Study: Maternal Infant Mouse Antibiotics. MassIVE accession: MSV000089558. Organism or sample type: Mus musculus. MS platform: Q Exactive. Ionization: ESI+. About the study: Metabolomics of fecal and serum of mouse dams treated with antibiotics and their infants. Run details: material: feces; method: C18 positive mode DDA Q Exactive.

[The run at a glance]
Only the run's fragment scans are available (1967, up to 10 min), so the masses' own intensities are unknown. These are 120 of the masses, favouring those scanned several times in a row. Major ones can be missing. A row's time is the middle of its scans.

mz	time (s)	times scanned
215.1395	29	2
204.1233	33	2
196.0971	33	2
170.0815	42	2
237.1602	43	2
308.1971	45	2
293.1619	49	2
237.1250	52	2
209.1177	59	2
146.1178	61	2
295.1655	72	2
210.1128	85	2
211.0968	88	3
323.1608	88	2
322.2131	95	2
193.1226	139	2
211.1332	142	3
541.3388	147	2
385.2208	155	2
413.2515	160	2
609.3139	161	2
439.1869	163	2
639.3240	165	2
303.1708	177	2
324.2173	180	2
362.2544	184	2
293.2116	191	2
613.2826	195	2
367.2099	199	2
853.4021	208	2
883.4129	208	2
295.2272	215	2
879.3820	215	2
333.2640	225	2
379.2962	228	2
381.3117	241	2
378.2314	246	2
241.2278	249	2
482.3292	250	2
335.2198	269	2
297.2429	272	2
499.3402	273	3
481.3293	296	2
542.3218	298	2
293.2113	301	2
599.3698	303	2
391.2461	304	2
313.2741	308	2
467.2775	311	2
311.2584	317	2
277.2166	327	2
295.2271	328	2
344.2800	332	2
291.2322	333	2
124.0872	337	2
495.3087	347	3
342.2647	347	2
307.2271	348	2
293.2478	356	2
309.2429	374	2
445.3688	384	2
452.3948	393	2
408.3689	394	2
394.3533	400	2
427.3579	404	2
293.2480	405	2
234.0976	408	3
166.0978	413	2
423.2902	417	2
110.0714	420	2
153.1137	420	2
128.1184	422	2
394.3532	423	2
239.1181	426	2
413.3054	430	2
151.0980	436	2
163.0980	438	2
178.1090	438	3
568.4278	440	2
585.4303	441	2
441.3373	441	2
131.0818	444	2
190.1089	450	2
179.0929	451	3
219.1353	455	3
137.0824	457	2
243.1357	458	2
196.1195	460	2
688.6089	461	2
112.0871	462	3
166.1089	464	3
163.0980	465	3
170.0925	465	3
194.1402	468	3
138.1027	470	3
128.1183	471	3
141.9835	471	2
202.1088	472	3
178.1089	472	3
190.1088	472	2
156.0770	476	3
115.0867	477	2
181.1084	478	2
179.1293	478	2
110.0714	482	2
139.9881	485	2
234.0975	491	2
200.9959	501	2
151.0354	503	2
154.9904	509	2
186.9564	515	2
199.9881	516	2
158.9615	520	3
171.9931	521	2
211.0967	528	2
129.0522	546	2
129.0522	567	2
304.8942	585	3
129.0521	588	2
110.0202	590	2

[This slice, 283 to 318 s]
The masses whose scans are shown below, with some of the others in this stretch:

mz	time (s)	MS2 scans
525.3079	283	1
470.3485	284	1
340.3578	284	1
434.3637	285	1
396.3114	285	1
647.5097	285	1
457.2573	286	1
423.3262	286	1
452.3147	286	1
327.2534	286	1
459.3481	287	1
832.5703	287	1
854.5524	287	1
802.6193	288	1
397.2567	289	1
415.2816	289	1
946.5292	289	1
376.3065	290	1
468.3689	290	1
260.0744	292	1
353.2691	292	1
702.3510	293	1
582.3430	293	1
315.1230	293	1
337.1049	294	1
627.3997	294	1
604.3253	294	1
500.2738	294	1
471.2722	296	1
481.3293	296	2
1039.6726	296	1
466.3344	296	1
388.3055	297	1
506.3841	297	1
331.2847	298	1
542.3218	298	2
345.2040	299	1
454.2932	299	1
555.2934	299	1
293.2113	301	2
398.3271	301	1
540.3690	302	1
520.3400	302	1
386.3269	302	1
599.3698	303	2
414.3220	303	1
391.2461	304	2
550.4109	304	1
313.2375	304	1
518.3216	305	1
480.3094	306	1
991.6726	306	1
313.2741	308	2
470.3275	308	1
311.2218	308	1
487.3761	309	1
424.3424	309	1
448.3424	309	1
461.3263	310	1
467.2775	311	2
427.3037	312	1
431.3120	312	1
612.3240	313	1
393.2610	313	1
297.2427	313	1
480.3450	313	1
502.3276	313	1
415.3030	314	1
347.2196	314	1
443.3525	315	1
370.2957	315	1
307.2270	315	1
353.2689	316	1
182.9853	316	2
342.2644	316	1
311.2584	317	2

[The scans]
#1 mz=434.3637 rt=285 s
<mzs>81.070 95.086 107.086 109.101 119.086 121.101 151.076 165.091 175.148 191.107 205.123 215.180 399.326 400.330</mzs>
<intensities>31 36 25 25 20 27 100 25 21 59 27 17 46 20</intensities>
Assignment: Ion formula C27H48NO3+; adduct and structure open. Confidence 1.00.
Peaks:
- 81.070 C6H9+
- 95.086 C7H11+
- 107.086 C8H11+
- 109.101 C8H13+
- 119.086 C9H11+
- 151.076 C9H11O2+
- 165.091 C10H13O2+
- 175.148 C13H19+
- 191.107 C12H15O2+
- 205.123 C13H17O2+
- 215.180 C16H23+
- 399.326 C27H43O2+ (loss of H2O + NH3)

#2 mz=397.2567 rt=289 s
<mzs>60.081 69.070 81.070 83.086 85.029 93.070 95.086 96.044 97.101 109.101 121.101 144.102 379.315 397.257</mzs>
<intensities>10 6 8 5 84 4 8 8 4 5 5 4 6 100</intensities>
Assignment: Tentative composition C20H38NaO6+. Confidence 0.54.
Peaks:
- 69.070 C5H9+
- 81.070 C6H9+
- 83.086 C6H11+
- 85.029 C4H5O2+
- 93.070 C7H9+
- 95.086 C7H11+
- 97.101 C7H13+
- 109.101 C8H13+
- 397.257 precursor

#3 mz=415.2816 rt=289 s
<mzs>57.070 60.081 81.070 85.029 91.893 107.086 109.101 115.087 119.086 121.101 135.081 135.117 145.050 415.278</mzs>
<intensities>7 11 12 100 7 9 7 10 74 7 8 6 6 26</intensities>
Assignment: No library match. Ranked ion formulas (unconfirmed): C21H39N2O6+ 0.13. By mass alone: 145.050 C6H9O4+, 135.117 C10H15+, 135.081 C9H11O+, 119.086 C9H11+, 115.087 C5H11N2O+, 109.101 C8H13+, 107.086 C8H11+, 85.029 C4H5O2+, 81.070 C6H9+, 60.081 C3H10N+, 57.070 C4H9+.

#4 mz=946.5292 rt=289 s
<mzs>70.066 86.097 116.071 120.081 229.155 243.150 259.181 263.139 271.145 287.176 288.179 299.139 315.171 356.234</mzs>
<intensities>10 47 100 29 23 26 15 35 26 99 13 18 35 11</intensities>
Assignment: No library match. No confident formula. By mass alone: 120.081 C8H10N+, 116.071 C5H10NO2+, 86.097 C5H12N+, 70.066 C4H8N+.

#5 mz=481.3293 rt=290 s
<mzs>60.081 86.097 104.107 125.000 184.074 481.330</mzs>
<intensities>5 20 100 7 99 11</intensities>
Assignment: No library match. No confident formula. By mass alone: 104.107 C5H14NO+, 86.097 C5H12N+, 60.081 C3H10N+.

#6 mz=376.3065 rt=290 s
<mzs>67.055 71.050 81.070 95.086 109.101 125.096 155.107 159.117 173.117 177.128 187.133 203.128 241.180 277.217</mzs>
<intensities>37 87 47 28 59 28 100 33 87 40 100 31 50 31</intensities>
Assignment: Ion C20H42NO5+, likely [M+NH4]+ of C20H38O5; structure open. Confidence 0.89.
Peaks:
- 67.055 C5H7+
- 71.050 C4H7O+
- 81.070 C6H9+
- 95.086 C7H11+
- 109.101 C8H13+
- 125.096 C8H13O+
- 155.107 C9H15O2+
- 159.117 C12H15+
- 173.117 C9H17O3+
- 177.128 C12H17O+
- 187.133 C10H19O3+
- 203.128 C10H19O4+
- 277.217 C18H29O2+

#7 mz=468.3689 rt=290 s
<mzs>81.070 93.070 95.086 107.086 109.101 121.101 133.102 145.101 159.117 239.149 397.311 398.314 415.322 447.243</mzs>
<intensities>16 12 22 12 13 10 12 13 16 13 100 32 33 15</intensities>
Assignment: Likely trihydroxycholestanoic acid, CC(CCCC(C)C1CCC2C3C(O)CC4CC(O)CCC4(C)C3CC(O)C12C)C(=O)O (C27H46O5, [M+NH4]+). Confidence 0.74.
Peaks:
- 81.070 C6H9+
- 93.070 C7H9+
- 95.086 C7H11+
- 107.086 C8H11+
- 109.101 C8H13+
- 133.102 C10H13+
- 145.101 C11H13+
- 159.117 C12H15+
- 397.311 C27H41O2+
- 415.322 C27H43O3+ (loss of 2 H2O + NH3)
Structure candidates for C27H46O5 [M+NH4]+, most likely first:
- trihydroxycholestanoic acid, CC(CCCC(C)C1CCC2C3C(O)CC4CC(O)CCC4(C)C3CC(O)C12C)C(=O)O, p=74%
- CC(CCCC(C)C1CC(O)C2C3C(O)CC4CC(O)CCC4(C)C3CCC12C)C(=O)O, p=3%
- not listed, p=23%

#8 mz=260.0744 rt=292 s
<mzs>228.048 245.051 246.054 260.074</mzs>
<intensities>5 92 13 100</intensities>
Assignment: Tentative composition C14H14NO2S+. Confidence 0.53.
Peaks:
- 228.048 C13H10NOS+ (loss of CH4O)
- 245.051 C13H11NO2S+•
- 260.074 precursor

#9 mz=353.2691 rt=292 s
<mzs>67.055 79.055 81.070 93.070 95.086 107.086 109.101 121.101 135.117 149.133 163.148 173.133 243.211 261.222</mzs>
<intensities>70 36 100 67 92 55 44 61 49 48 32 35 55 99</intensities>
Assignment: Tentatively the lipid MG 18:3 (C21H36O4, [M+H]+). Confidence 0.57.
Peaks:
- 67.055 C5H7+
- 79.055 C6H7+
- 81.070 C6H9+
- 93.070 C7H9+
- 95.086 C7H11+
- 107.086 C8H11+
- 109.101 C8H13+
- 135.117 C10H15+
- 149.133 C11H17+
- 163.148 C12H19+
- 173.133 C13H17+
- 243.211 C18H27+
- 261.222 C18H29O+ (loss of C3H8O3)

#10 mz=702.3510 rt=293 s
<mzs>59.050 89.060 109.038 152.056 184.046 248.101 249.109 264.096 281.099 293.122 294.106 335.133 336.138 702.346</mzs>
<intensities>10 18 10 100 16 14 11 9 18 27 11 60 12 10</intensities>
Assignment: Ion C33H53N5NaO8S+, likely [M+Na]+ of C33H53N5O8S; structure open. A better scan would help confirm this. Confidence 0.71.
Peaks:
- 59.050 C3H7O+
- 109.038 C3H6N2NaO+
- 152.056 C4H10NO5+
- 184.046 C4H10NO7+
- 248.101 C10H15N3NaO3+
- 249.109 C9H17N2O6+
- 264.096 C10H15N3NaO4+
- 281.099 C9H17N2O8+
- 293.122 C11H18N4NaO4+
- 702.346 precursor

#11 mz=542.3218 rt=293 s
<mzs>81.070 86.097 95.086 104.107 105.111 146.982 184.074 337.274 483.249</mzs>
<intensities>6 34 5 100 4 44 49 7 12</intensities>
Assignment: Tentatively the lipid LPC 18:2 (C26H50NO7P, [M+Na]+). Confidence 0.50.
Peaks:
- 81.070 C6H9+
- 86.097 C5H12N+
- 95.086 C7H11+
- 104.107 C5H14NO+
- 146.982 C2H5NaO4P+
- 337.274 C21H37O3+
- 483.249 C23H41NaO7P+ (loss of C3H9N)

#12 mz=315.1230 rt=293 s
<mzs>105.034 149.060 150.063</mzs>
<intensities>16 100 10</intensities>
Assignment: Likely Diethylene glycol dibenzoate, O=C(OCCOCCOC(=O)c1ccccc1)c1ccccc1 (C18H18O5, [M+H]+). Confidence 0.84.
Peaks:
- 105.034 C7H5O+ benzoyl
- 149.060 C9H9O2+
Structure candidates for C18H18O5 [M+H]+, most likely first:
- Diethylene glycol dibenzoate, O=C(OCCOCCOC(=O)c1ccccc1)c1ccccc1, p=84%
- not listed, p=16%

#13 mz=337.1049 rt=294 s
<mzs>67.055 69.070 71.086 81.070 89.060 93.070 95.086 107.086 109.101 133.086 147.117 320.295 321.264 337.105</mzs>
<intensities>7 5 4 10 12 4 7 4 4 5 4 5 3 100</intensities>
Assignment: Tentative composition C18H18NaO5+. Confidence 0.51.
Peaks:
- 67.055 C5H7+
- 69.070 C5H9+
- 71.086 C5H11+
- 81.070 C6H9+
- 93.070 C7H9+
- 95.086 C7H11+
- 107.086 C8H11+
- 109.101 C8H13+
- 147.117 C11H15+
- 337.105 precursor

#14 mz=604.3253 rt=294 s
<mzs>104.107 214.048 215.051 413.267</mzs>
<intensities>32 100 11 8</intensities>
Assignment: Ion C34H47NNaO7+, likely [M+Na]+ of C34H47NO7; structure open. Confidence 0.80.
Peaks:
- 104.107 C5H14NO+
- 214.048 C10H9NNaO3+
- 413.267 C24H38NaO4+
Structure candidates for C34H47NO7 [M+Na]+, most likely first:
- CC(CCC(=O)O)C1CCC2C3C(O)CC4CC(OC(=O)CC5C(=O)Nc6ccccc65)CCC4(C)C3CC(O)C12C (in silico), p=17%
- not listed, p=83%

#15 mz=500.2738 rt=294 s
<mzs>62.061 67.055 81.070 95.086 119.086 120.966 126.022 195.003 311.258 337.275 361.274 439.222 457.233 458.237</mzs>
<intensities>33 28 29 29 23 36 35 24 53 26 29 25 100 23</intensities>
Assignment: Probably LPE 18:2, C23H44NO7P, as [M+Na]+. A better scan would help confirm this. Confidence 0.76.
Peaks:
- 62.061 C2H8NO+
- 67.055 C5H7+
- 81.070 C6H9+
- 95.086 C7H11+
- 119.086 C9H11+
- 195.003 C3H9NaO6P+
- 311.258 C19H35O3+
- 337.275 C21H37O3+
- 439.222 C21H37NaO6P+ (loss of C2H7NO)
- 457.233 C21H39NaO7P+ (loss of C2H5N)

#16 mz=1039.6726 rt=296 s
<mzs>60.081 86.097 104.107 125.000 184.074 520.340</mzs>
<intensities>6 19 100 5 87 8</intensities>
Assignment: Appears at about the same time as scan 11, and the two masses fit one molecule, C26H50NO7P, as [M+Na]+ there and [2M+H]+ here. The ion is then C52H101N2O14P2+.
Peaks:
- 60.081 C3H10N+
- 86.097 C5H12N+
- 104.107 C5H14NO+
- 125.000 C2H6O4P+
- 184.074 C5H15NO4P+

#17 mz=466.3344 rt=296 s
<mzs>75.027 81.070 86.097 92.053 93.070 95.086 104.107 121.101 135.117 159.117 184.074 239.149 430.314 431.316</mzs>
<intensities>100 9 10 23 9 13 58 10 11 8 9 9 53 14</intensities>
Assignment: Tentatively CSCCNC(=O)CCC(C)C1CCC2C3CCC4CC(O)CCC4(C)C3CC(O)C12C or a related isomer (C27H47NO3S, [M+H]+). Confidence 0.51.
Peaks:
- 75.027 C3H7S+
- 81.070 C6H9+
- 86.097 C5H12N+
- 92.053 C3H10NS+
- 93.070 C7H9+
- 95.086 C7H11+
- 104.107 C5H14NO+
- 135.117 C10H15+
- 159.117 C12H15+
- 430.314 C27H44NOS+ (loss of 2 H2O)
Structure candidates for C27H47NO3S [M+H]+, most likely first:
- CSCCNC(=O)CCC(C)C1CCC2C3CCC4CC(O)CCC4(C)C3CC(O)C12C, p=41%
- CSCCNC(=O)CCC(C)C1CCC2C3C(O)CC4CC(O)CCC4(C)C3CCC12C, p=10%
- CSCCNC(=O)CCC(C)C1CCC2C3CC(O)C4CC(O)CCC4(C)C3CCC12C (in silico), p=3%
- not listed, p=46%

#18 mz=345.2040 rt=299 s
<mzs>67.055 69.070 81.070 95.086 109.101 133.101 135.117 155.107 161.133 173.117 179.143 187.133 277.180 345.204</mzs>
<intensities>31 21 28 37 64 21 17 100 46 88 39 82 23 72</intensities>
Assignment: Tentative composition C19H30NaO4+. Confidence 0.73.
Peaks:
- 67.055 C5H7+
- 69.070 C5H9+
- 81.070 C6H9+
- 95.086 C7H11+
- 109.101 C8H13+
- 133.101 C10H13+
- 135.117 C10H15+
- 155.107 C9H15O2+
- 161.133 C12H17+
- 173.117 C9H17O3+
- 179.143 C12H19O+
- 187.133 C10H19O3+
- 277.180 C17H25O3+ (loss of C2H5NaO)
- 345.204 precursor

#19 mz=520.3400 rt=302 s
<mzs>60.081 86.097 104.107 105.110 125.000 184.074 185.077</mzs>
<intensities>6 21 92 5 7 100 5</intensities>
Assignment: Appears at about the same time as scan 11, and together they fit one molecule, C26H50NO7P, as [M+Na]+ there and [M+H]+ here. [M+H]+ of LPC 18:2, C26H50NO7P (rule-based lipid annotation). Double-bond position and branching are not determined.
Peaks:
- 60.081 C3H10N+
- 86.097 C5H12N+
- 104.107 C5H14NO+
- 125.000 C2H6O4P+
- 184.074 C5H15NO4P+

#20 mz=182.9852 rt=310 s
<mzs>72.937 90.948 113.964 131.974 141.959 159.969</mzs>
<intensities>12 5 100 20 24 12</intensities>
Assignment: Likely inorganic or metal-containing ion. Confidence 0.80.

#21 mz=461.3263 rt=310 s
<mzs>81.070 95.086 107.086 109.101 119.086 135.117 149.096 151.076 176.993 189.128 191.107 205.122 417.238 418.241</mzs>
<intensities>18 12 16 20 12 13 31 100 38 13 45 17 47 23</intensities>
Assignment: Tentative composition C28H45O5+. Confidence 0.70.
Peaks:
- 81.070 C6H9+
- 95.086 C7H11+
- 107.086 C8H11+
- 109.101 C8H13+
- 119.086 C9H11+
- 135.117 C10H15+
- 149.096 C10H13O+
- 151.076 C9H11O2+
- 189.128 C13H17O+
- 191.107 C12H15O2+
- 205.122 C13H17O2+

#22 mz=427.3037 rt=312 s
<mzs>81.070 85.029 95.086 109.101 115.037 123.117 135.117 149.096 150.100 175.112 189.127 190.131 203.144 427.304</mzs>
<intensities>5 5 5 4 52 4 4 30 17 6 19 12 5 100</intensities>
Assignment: Ion C22H44NaO6+, likely [M+Na]+ of C22H44O6; structure open. A better scan would help confirm this. Confidence 0.91.
Peaks:
- 81.070 C6H9+
- 85.029 C4H5O2+
- 95.086 C7H11+
- 109.101 C8H13+
- 115.037 C3H8NaO3+
- 123.117 C9H15+
- 135.117 C10H15+
- 149.096 C10H13O+
- 175.112 C12H15O+
- 189.127 C13H17O+
- 203.144 C14H19O+
- 427.304 precursor

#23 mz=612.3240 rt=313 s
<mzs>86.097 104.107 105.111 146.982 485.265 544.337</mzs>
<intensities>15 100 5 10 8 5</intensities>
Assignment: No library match. No confident formula. By mass alone: 104.107 C5H14NO+, 86.097 C5H12N+.

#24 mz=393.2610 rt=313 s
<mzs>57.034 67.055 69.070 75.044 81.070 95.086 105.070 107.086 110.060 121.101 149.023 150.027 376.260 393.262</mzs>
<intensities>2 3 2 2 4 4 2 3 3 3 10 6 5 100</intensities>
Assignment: Tentative composition C21H38NaO5+. A better scan would help confirm this. Confidence 0.70.
Peaks:
- 57.034 C3H5O+
- 67.055 C5H7+
- 69.070 C5H9+
- 75.044 C3H7O2+
- 81.070 C6H9+
- 95.086 C7H11+
- 105.070 C8H9+
- 107.086 C8H11+
- 393.262 precursor

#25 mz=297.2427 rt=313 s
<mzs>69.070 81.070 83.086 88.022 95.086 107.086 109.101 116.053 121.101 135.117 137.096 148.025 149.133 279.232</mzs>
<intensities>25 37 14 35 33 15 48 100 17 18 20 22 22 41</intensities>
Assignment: Ion formula C18H33O3+; adduct and structure open. Confidence 0.99.
Peaks:
- 69.070 C5H9+
- 81.070 C6H9+
- 83.086 C6H11+
- 95.086 C7H11+
- 107.086 C8H11+
- 109.101 C8H13+
- 135.117 C10H15+
- 137.096 C9H13O+
- 149.133 C11H17+
- 279.232 C18H31O2+ (loss of H2O)

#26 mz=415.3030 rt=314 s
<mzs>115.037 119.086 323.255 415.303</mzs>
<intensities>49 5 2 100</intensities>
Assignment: Ion C21H44NaO6+, likely [M+Na]+ of C21H44O6; structure open. A better scan would help confirm this. Confidence 0.87.
Peaks:
- 115.037 C3H8NaO3+
- 119.086 C9H11+
- 415.303 precursor

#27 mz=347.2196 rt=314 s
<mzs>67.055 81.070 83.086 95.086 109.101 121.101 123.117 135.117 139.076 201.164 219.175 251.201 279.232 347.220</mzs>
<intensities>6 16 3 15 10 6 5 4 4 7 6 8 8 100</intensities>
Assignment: Ion C19H32NaO4+, likely [M+Na]+ of C19H32O4; structure open. A better scan would help confirm this. Confidence 0.74.
Peaks:
- 67.055 C5H7+
- 81.070 C6H9+
- 83.086 C6H11+
- 95.086 C7H11+
- 109.101 C8H13+
- 123.117 C9H15+
- 135.117 C10H15+
- 139.076 C8H11O2+
- 201.164 C15H21+
- 219.175 C15H23O+
- 251.201 C16H27O2+ (loss of C3H5NaO2)
- 279.232 C18H31O2+ (loss of CHNaO2)
- 347.220 precursor

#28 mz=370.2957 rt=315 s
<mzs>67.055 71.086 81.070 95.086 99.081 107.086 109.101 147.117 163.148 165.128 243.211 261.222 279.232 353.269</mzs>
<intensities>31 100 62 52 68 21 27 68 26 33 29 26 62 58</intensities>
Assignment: Ion C21H40NO4+, likely [M+NH4]+ of C21H36O4; structure open. Confidence 0.93.
Peaks:
- 67.055 C5H7+
- 71.086 C5H11+
- 81.070 C6H9+
- 95.086 C7H11+
- 99.081 C6H11O+
- 107.086 C8H11+
- 109.101 C8H13+
- 147.117 C11H15+
- 163.148 C12H19+
- 165.128 C11H17O+
- 243.211 C18H27+
- 261.222 C18H29O+
- 279.232 C18H31O2+ (loss of C3H9NO2)
- 353.269 C21H37O4+ (loss of NH3)
Structure candidates for C21H36O4 [M+NH4]+, most likely first:
- CCCCCC1OC1CC=CCCCCCCCC(=O)OCC1CO1 (in silico), p=9%
- not listed, p=91%

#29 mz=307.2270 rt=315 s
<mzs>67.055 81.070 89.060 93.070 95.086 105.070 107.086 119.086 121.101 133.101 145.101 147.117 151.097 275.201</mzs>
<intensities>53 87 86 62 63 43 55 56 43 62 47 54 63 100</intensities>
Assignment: Ion formula C19H31O3+; adduct and structure open. Confidence 1.00.
Peaks:
- 67.055 C5H7+
- 81.070 C6H9+
- 93.070 C7H9+
- 95.086 C7H11+
- 105.070 C8H9+
- 107.086 C8H11+
- 119.086 C9H11+
- 133.101 C10H13+
- 145.101 C11H13+
- 147.117 C11H15+
- 275.201 C18H27O2+ (loss of CH4O)

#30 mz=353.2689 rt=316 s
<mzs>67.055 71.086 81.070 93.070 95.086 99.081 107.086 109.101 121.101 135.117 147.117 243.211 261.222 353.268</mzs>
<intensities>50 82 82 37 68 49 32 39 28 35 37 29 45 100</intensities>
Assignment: Elutes with scan 28, and the two masses fit one molecule, C21H36O4, as [M+NH4]+ there and [M+H]+ here. That would make the ion C21H37O4+.
Peaks:
- 67.055 C5H7+
- 71.086 C5H11+
- 81.070 C6H9+
- 93.070 C7H9+
- 95.086 C7H11+
- 99.081 C6H11O+
- 107.086 C8H11+
- 109.101 C8H13+
- 135.117 C10H15+
- 147.117 C11H15+
- 243.211 C18H27+
- 261.222 C18H29O+ (loss of C3H8O3)
- 353.268 precursor

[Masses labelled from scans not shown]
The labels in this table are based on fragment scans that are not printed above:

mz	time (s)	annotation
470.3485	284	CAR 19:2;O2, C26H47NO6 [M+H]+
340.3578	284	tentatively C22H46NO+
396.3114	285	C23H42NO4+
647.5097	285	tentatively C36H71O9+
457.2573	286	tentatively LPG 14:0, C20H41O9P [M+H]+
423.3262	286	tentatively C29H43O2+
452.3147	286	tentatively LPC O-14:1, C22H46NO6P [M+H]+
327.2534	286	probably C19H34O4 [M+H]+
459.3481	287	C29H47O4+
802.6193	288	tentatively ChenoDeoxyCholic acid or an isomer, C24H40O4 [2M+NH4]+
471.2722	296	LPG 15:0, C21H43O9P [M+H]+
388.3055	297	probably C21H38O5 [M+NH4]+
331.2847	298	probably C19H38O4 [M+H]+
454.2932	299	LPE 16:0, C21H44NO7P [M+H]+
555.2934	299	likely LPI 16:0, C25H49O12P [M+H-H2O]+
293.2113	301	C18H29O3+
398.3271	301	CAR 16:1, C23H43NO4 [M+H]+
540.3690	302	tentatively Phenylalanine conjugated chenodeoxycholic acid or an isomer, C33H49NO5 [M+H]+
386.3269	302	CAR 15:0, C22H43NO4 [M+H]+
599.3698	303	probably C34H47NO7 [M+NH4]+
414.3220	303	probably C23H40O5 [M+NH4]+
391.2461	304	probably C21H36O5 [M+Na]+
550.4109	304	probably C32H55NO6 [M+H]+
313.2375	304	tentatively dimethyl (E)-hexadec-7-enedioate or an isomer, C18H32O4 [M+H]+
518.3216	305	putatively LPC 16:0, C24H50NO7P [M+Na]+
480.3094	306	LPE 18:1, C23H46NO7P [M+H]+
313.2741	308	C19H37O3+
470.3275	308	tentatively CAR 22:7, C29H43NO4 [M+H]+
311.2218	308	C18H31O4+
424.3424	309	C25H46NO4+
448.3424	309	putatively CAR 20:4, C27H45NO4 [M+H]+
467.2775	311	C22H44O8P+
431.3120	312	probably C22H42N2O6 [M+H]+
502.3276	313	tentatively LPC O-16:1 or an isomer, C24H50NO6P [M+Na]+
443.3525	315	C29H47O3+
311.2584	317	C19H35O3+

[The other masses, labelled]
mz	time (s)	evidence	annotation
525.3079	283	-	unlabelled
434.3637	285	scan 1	C27H48NO3+
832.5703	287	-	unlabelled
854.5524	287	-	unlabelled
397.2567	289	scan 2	tentatively C20H38NaO6+
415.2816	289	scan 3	unlabelled
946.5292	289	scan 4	unlabelled
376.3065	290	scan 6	probably C20H38O5 [M+NH4]+
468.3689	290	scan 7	likely trihydroxycholestanoic acid, C27H46O5 [M+NH4]+
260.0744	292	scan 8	tentatively C14H14NO2S+
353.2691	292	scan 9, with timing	tentatively MG 18:3, C21H36O4 [M+H]+, though it may just be [M+H-H2O]+ of the molecule that gives 388.3055 (C21H38O5)
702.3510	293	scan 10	probably C33H53N5O8S [M+Na]+
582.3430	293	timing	probably [M+H]+ of the molecule that gives 604.3253 (C34H47NO7)
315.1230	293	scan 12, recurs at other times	likely Diethylene glycol dibenzoate, C18H18O5 [M+H]+, usually a lab contaminant (perhaps background, or a peak's tail)
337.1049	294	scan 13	tentatively C18H18NaO5+
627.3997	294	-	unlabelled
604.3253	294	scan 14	probably C34H47NO7 [M+Na]+
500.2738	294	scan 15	likely LPE 18:2, C23H44NO7P [M+Na]+
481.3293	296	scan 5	unlabelled
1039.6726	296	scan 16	tentatively C52H101N2O14P2+
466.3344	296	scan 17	tentatively CSCCNC(=O)CCC(C)C1CCC2C3CCC4CC(O)CCC4(C)C3CC(O)C12C or an isomer, C27H47NO3S [M+H]+
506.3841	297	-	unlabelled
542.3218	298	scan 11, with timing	probably [M+Na]+ of the molecule that gives 520.3400 (LPC 18:2)
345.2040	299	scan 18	tentatively C19H30NaO4+
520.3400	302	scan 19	LPC 18:2, C26H50NO7P [M+H]+
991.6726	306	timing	probably [2M+H]+ of the molecule that gives 518.3216 (putatively LPC 16:0)
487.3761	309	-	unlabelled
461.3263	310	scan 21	tentatively C28H45O5+
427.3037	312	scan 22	probably C22H44O6 [M+Na]+
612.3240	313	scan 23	unlabelled
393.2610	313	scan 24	tentatively C21H38NaO5+
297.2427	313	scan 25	C18H33O3+
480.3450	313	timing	probably [M+H]+ of the molecule that gives 502.3276 (tentatively LPC O-16:1 or an isomer)
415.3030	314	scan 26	probably C21H44O6 [M+Na]+
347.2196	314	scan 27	probably C19H32O4 [M+Na]+
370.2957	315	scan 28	probably C21H36O4 [M+NH4]+
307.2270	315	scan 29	C19H31O3+
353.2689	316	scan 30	C21H37O4+
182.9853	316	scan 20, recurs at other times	probably an inorganic or metal-containing ion (perhaps background, or a peak's tail)
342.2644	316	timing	probably [M+NH4]+ of the molecule that gives 347.2196 (C19H32O4)

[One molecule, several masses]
- At 294 s, 2 masses probably come from one molecule, C34H47NO7: 604.3253 [M+Na]+ and 582.3430 [M+H]+.
- At 302 s, 2 masses probably come from one molecule, LPC 18:2 (C26H50NO7P): 520.3400 [M+H]+ and 542.3218 [M+Na]+.
- At 305 s, 2 masses probably come from one molecule, putatively LPC 16:0 (C24H50NO7P): 518.3216 [M+Na]+ and 991.6726 [2M+H]+.
- At 313 s, 2 masses probably come from one molecule, tentatively LPC O-16:1 or an isomer (C24H50NO6P): 502.3276 [M+Na]+ and 480.3450 [M+H]+.
- At 314 s, 2 masses probably come from one molecule, C19H32O4: 347.2196 [M+Na]+ and 342.2644 [M+NH4]+.